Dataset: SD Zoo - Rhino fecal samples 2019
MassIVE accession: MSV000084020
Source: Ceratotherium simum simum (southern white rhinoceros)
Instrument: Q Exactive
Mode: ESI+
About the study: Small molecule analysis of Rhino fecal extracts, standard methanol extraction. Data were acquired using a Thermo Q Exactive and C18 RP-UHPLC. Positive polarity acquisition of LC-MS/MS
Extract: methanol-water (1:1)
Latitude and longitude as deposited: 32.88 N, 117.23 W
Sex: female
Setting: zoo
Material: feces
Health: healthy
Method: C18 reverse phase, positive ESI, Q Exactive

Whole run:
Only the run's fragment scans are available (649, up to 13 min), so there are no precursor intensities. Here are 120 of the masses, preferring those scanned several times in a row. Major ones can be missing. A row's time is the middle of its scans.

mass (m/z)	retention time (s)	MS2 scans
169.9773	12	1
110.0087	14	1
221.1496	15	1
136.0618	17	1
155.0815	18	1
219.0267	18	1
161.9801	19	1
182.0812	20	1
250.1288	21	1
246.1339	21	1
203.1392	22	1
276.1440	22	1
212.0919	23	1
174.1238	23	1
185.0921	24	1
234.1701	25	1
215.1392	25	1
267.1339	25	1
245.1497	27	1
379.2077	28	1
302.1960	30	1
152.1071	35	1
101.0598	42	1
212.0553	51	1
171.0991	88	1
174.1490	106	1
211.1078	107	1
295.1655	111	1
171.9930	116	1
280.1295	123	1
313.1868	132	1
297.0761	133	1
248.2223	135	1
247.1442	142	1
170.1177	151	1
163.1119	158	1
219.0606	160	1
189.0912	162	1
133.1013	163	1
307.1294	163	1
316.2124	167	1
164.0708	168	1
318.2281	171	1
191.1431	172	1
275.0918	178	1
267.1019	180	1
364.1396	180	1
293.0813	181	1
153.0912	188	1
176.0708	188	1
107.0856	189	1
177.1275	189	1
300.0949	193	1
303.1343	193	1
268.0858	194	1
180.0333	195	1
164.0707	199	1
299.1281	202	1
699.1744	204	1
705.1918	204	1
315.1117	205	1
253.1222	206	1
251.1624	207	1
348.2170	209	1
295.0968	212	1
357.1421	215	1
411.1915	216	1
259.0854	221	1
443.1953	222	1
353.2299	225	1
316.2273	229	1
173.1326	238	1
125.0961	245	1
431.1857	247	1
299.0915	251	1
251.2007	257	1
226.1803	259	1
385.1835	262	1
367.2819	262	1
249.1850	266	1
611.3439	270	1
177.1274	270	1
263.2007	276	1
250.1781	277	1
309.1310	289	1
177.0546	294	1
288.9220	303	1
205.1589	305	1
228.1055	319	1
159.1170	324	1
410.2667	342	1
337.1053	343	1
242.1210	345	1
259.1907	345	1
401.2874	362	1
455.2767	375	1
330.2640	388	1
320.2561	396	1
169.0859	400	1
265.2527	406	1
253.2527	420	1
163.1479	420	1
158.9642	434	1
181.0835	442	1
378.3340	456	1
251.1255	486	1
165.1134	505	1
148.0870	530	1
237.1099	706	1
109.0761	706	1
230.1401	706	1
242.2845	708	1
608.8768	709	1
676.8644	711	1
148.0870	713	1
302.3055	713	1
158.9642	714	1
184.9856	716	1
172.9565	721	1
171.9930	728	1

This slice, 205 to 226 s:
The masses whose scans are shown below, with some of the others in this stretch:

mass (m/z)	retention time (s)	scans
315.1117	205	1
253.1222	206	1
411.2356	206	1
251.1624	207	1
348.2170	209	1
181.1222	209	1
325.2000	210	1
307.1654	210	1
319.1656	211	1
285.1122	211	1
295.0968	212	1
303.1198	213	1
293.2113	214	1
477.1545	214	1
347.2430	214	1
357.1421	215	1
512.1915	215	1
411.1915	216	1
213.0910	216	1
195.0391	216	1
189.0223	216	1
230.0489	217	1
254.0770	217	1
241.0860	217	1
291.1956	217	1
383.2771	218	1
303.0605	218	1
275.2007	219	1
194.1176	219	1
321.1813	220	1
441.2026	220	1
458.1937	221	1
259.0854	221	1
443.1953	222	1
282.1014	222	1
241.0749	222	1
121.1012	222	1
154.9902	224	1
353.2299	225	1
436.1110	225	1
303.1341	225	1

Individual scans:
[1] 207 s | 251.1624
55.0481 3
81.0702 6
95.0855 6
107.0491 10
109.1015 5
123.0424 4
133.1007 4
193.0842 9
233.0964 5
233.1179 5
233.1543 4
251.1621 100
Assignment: Best ion formula, uncertain: C13H24NaO3+. A better scan would help confirm this.
Candidates for C13H24O3 [M+Na]+, with the chance of each:
- menthyl lactate, CC1CCC(C(C)C)C(OC(=O)C(C)O)C1: 26%
- CC1CCC(C(C)C)C2(C1)OCC(CO)O2: 6%
- 3-[(2E)-3,7-dimethylocta-2,6-dienoxy]propane-1,2-diol, CC(C)=CCCC(C)=CCOCC(O)CO: 4%
- none of these: 64%
Fragment ions:
- 81.0702: C6H9+
- 95.0855: C7H11+
- 107.0491: C7H7O+
- 109.1015: C8H13+
- 123.0424: C5H8NaO2+
- 133.1007: C10H13+
- 193.0842: C9H14NaO3+ (C4H10 lost)
- 251.1621: C13H24NaO3+ precursor

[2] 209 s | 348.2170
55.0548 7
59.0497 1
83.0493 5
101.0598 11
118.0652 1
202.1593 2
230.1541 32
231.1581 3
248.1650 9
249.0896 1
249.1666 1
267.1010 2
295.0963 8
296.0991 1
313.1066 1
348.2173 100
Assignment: Best ion formula, uncertain: C20H30NO4+.
Candidates for C20H30NO4 [M]+, with the chance of each:
- O=C(O)CCCCCCCC=Cc1cccc[n+]1CCCCC(=O)O (in silico): 13%
- O=C(O)CCCCCCCC=Cc1ccc[n+](CCCCC(=O)O)c1 (in silico): 4%
- none of these: 83%
Fragment ions:
- 55.0548: C4H7+
- 59.0497: C3H7O+
- 83.0493: C5H7O+
- 101.0598: C5H9O2+
- 202.1593: C14H20N+
- 230.1541: C15H20NO+
- 248.1650: C15H22NO2+
- 348.2173: C20H30NO4+ precursor

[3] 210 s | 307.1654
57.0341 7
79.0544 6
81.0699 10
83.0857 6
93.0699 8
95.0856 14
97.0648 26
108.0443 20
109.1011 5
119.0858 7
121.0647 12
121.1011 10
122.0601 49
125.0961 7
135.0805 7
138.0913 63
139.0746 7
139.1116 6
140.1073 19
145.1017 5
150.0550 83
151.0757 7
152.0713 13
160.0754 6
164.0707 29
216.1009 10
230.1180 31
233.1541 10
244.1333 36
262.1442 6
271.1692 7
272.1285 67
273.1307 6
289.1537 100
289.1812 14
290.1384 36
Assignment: The ion is C16H23N2O4+.
Fragment ions:
- 57.0341: C3H5O+
- 79.0544: C6H7+
- 81.0699: C6H9+
- 83.0857: C6H11+
- 93.0699: C7H9+
- 95.0856: C7H11+
- 97.0648: C6H9O+
- 108.0443: C6H6NO+
- 109.1011: C8H13+
- 119.0858: C9H11+
- 121.0647: C8H9O+
- 121.1011: C9H13+
- 122.0601: C7H8NO+
- 125.0961: C8H13O+
- 135.0805: C9H11O+
- 138.0913: C8H12NO+
- 139.0746: C8H11O2+
- 139.1116: C9H15O+
- 140.1073: C8H14NO+
- 145.1017: C11H13+
- 150.0550: C8H8NO2+
- 151.0757: C9H11O2+
- 152.0713: C8H10NO2+
- 160.0754: C10H10NO+
- 164.0707: C9H10NO2+
- 230.1180: C14H16NO2+ (C2H7NO2 lost)
- 233.1541: C15H21O2+ (CH2N2O2 lost)
- 244.1333: C15H18NO2+ (CH5NO2 lost)
- 262.1442: C15H20NO3+ (CH3NO lost)
- 272.1285: C16H18NO3+ (H2O + NH3 lost)
- 290.1384: C16H20NO4+ (NH3 lost)

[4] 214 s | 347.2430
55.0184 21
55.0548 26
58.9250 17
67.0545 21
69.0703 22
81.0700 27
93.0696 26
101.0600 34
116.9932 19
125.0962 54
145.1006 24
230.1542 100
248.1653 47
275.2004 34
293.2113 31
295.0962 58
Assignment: Best ion formula, uncertain: C18H35O6+.
Fragment ions:
- 55.0184: C3H3O+
- 55.0548: C4H7+
- 67.0545: C5H7+
- 69.0703: C5H9+
- 81.0700: C6H9+
- 93.0696: C7H9+
- 101.0600: C5H9O2+
- 125.0962: C8H13O+
- 145.1006: C11H13+
- 275.2004: C18H27O2+
- 293.2113: C18H29O3+ (3 H2O lost)

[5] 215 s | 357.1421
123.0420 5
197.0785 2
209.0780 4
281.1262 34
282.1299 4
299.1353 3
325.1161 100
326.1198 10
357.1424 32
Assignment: Likely formula C17H22N2O5 ([M+Na]+, ion C17H22N2NaO5+). Likely class: Carboxylic acids and derivatives.
Fragment ions:
- 123.0420: C5H8NaO2+
- 281.1262: C15H18N2NaO2+ (C2H4O3 lost)
- 325.1161: C16H18N2NaO4+ (CH4O lost)
- 357.1424: C17H22N2NaO5+ precursor

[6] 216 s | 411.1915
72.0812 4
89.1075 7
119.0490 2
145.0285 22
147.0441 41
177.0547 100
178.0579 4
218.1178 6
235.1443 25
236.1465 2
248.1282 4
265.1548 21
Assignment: Likely COc1cc(C=CC(=O)NCCCCNC(=O)C=Cc2ccc(O)cc2)ccc1O (C23H26N2O5, [M+H]+). Likely class: Cinnamic acids and derivatives.
Candidates for C23H26N2O5 [M+H]+, with the chance of each:
- COc1cc(C=CC(=O)NCCCCNC(=O)C=Cc2ccc(O)cc2)ccc1O: 73%
- Coumaroyl feruloylputrescine, COc1cc(C=CC(=O)N(CCCCN)C(=O)C=Cc2ccc(O)cc2)ccc1O: 4%
- none of these: 23%
Fragment ions:
- 72.0812: C4H10N+
- 89.1075: C4H13N2+
- 145.0285: C9H5O2+
- 147.0441: C9H7O2+ coumaroyl acylium
- 177.0547: C10H9O3+ feruloyl acylium
- 218.1178: C13H16NO2+ (*CCCCNC(=O)C=Cc1ccc(O)cc1)
- 235.1443: C13H19N2O2+ (*NCCCCNC(=O)C=Cc1ccc(O)cc1)
- 248.1282: C14H18NO3+ (*CCCCNC(=O)C=Cc1ccc(O)c(OC)c1)
- 265.1548: C14H21N2O3+

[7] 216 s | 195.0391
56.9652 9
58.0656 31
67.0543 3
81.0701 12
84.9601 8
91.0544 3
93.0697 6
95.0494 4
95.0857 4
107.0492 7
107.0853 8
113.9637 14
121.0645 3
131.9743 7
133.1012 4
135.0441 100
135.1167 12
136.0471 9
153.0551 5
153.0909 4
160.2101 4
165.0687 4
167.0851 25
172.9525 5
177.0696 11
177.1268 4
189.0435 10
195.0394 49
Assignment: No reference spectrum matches. No confident formula.

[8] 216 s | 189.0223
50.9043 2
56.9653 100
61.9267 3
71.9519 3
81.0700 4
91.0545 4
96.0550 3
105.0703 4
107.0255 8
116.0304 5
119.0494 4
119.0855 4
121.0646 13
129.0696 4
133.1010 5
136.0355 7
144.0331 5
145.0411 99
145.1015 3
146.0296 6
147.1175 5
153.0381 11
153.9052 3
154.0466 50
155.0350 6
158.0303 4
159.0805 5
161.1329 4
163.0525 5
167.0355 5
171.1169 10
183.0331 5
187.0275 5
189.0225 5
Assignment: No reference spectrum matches. No confident formula.

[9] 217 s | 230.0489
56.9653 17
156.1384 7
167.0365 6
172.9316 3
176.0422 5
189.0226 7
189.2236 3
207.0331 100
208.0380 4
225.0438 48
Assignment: Reads as siloxane background ion.

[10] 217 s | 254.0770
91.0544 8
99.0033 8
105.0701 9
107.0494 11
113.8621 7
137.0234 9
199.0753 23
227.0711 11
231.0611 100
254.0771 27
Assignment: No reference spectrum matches. No confident formula.

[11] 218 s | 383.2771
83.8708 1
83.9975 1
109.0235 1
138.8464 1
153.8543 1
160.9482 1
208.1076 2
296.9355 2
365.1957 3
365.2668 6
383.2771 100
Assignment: Best ion formula, uncertain: C20H40NaO5+. A better scan would help confirm this.

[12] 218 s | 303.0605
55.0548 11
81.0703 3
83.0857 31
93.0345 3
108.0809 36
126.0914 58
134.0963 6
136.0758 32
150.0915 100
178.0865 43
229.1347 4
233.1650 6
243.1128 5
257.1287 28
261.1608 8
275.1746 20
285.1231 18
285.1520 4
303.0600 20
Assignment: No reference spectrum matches. Ranked ion formulas (unconfirmed): C15H12FN2O2S+ 0.25. By mass alone: 136.0758 C8H10NO+, 108.0809 C7H10N+, 83.0857 C6H11+.

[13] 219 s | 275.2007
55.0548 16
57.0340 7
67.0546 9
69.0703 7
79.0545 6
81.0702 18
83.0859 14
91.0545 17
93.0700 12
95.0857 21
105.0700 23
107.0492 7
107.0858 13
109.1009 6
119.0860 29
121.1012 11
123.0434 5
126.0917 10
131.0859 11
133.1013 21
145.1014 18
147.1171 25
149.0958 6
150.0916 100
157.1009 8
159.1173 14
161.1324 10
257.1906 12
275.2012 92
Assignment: The ion is C18H27O2+.
Fragment ions:
- 55.0548: C4H7+
- 57.0340: C3H5O+
- 67.0546: C5H7+
- 69.0703: C5H9+
- 79.0545: C6H7+
- 81.0702: C6H9+
- 83.0859: C6H11+
- 91.0545: C7H7+
- 93.0700: C7H9+
- 95.0857: C7H11+
- 105.0700: C8H9+
- 107.0492: C7H7O+
- 107.0858: C8H11+
- 109.1009: C8H13+
- 119.0860: C9H11+
- 121.1012: C9H13+
- 123.0434: C7H7O2+
- 131.0859: C10H11+
- 133.1013: C10H13+
- 145.1014: C11H13+
- 147.1171: C11H15+
- 149.0958: C10H13O+
- 157.1009: C12H13+
- 159.1173: C12H15+
- 161.1324: C12H17+
- 257.1906: C18H25O+ (H2O lost)
- 275.2012: C18H27O2+ precursor

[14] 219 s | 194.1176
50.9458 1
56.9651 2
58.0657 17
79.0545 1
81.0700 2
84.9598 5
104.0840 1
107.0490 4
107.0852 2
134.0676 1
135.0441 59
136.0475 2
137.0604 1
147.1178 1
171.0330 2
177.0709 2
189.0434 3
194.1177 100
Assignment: [M]+ of C11H16NO2; best candidate, uncertain: (4-carboxyphenyl)methyl-trimethylazanium, C[N+](C)(C)Cc1ccc(C(=O)O)cc1.
Candidates for C11H16NO2 [M]+, with the chance of each:
- (4-carboxyphenyl)methyl-trimethylazanium, C[N+](C)(C)Cc1ccc(C(=O)O)cc1: 56%
- (3-carboxyphenyl)methyl-trimethylazanium, C[N+](C)(C)Cc1cccc(C(=O)O)c1: 6%
- none of these: 38%
Fragment ions:
- 58.0657: C3H8N+
- 107.0490: C7H7O+ (C4H9NO lost)
- 135.0441: C8H7O2+ (C3H9N lost)
- 194.1177: C11H16NO2+ precursor

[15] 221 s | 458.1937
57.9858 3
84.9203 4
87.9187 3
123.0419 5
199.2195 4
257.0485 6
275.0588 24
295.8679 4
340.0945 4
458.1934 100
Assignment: Best ion formula, uncertain: C26H27F3NO3+.

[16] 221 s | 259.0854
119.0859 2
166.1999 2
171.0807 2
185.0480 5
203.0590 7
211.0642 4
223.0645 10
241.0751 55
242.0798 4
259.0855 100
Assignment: Reads as metal adduct ion.

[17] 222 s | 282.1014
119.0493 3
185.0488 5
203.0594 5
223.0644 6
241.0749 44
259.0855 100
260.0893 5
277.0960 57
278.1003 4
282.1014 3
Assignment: Reads as metal adduct ion.

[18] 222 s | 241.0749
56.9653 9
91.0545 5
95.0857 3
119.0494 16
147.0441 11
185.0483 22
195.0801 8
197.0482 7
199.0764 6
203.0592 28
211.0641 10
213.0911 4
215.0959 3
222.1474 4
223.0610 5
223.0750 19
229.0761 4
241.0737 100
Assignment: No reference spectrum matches. No confident formula. Mass differences fit CH2O to 211.0641. By mass alone: 95.0857 C7H11+, 91.0545 C7H7+.

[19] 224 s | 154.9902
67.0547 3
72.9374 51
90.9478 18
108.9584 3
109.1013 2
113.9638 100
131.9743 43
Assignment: Reads as inorganic or metal-containing ion.

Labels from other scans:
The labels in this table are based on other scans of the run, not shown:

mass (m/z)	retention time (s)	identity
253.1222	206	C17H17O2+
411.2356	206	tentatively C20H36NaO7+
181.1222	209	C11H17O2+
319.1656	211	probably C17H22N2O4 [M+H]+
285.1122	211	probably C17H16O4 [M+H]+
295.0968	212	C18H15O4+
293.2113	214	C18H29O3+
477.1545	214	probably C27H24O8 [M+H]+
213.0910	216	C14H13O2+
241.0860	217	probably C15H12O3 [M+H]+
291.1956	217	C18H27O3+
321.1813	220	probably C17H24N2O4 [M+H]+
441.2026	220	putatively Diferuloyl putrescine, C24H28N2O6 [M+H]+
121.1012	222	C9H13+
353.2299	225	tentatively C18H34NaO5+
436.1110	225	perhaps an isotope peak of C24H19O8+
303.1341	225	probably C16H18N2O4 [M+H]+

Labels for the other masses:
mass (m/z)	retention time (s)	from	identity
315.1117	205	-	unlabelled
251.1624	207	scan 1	tentatively C13H24NaO3+
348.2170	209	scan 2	tentatively C20H30NO4+
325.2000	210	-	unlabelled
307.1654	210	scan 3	C16H23N2O4+
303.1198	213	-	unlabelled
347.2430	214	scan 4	tentatively C18H35O6+
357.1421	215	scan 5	probably C17H22N2O5 [M+Na]+
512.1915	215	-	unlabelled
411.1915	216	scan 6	likely COc1cc(C=CC(=O)NCCCCNC(=O)C=Cc2ccc(O)cc2)ccc1O, C23H26N2O5 [M+H]+
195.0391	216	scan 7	unlabelled
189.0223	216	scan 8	unlabelled
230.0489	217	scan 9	probably a siloxane background ion
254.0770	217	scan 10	unlabelled
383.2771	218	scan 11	tentatively C20H40NaO5+
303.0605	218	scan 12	unlabelled
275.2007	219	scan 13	C18H27O2+
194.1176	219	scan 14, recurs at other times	tentatively (4-carboxyphenyl)methyl-trimethylazanium, C11H16NO2 [M]+, usually a lab contaminant (perhaps background, or a peak's tail)
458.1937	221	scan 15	tentatively C26H27F3NO3+
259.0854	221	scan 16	probably a metal adduct ion
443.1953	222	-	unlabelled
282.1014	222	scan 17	probably a metal adduct ion
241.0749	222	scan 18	unlabelled
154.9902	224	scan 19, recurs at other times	probably an inorganic or metal-containing ion (perhaps background, or a peak's tail)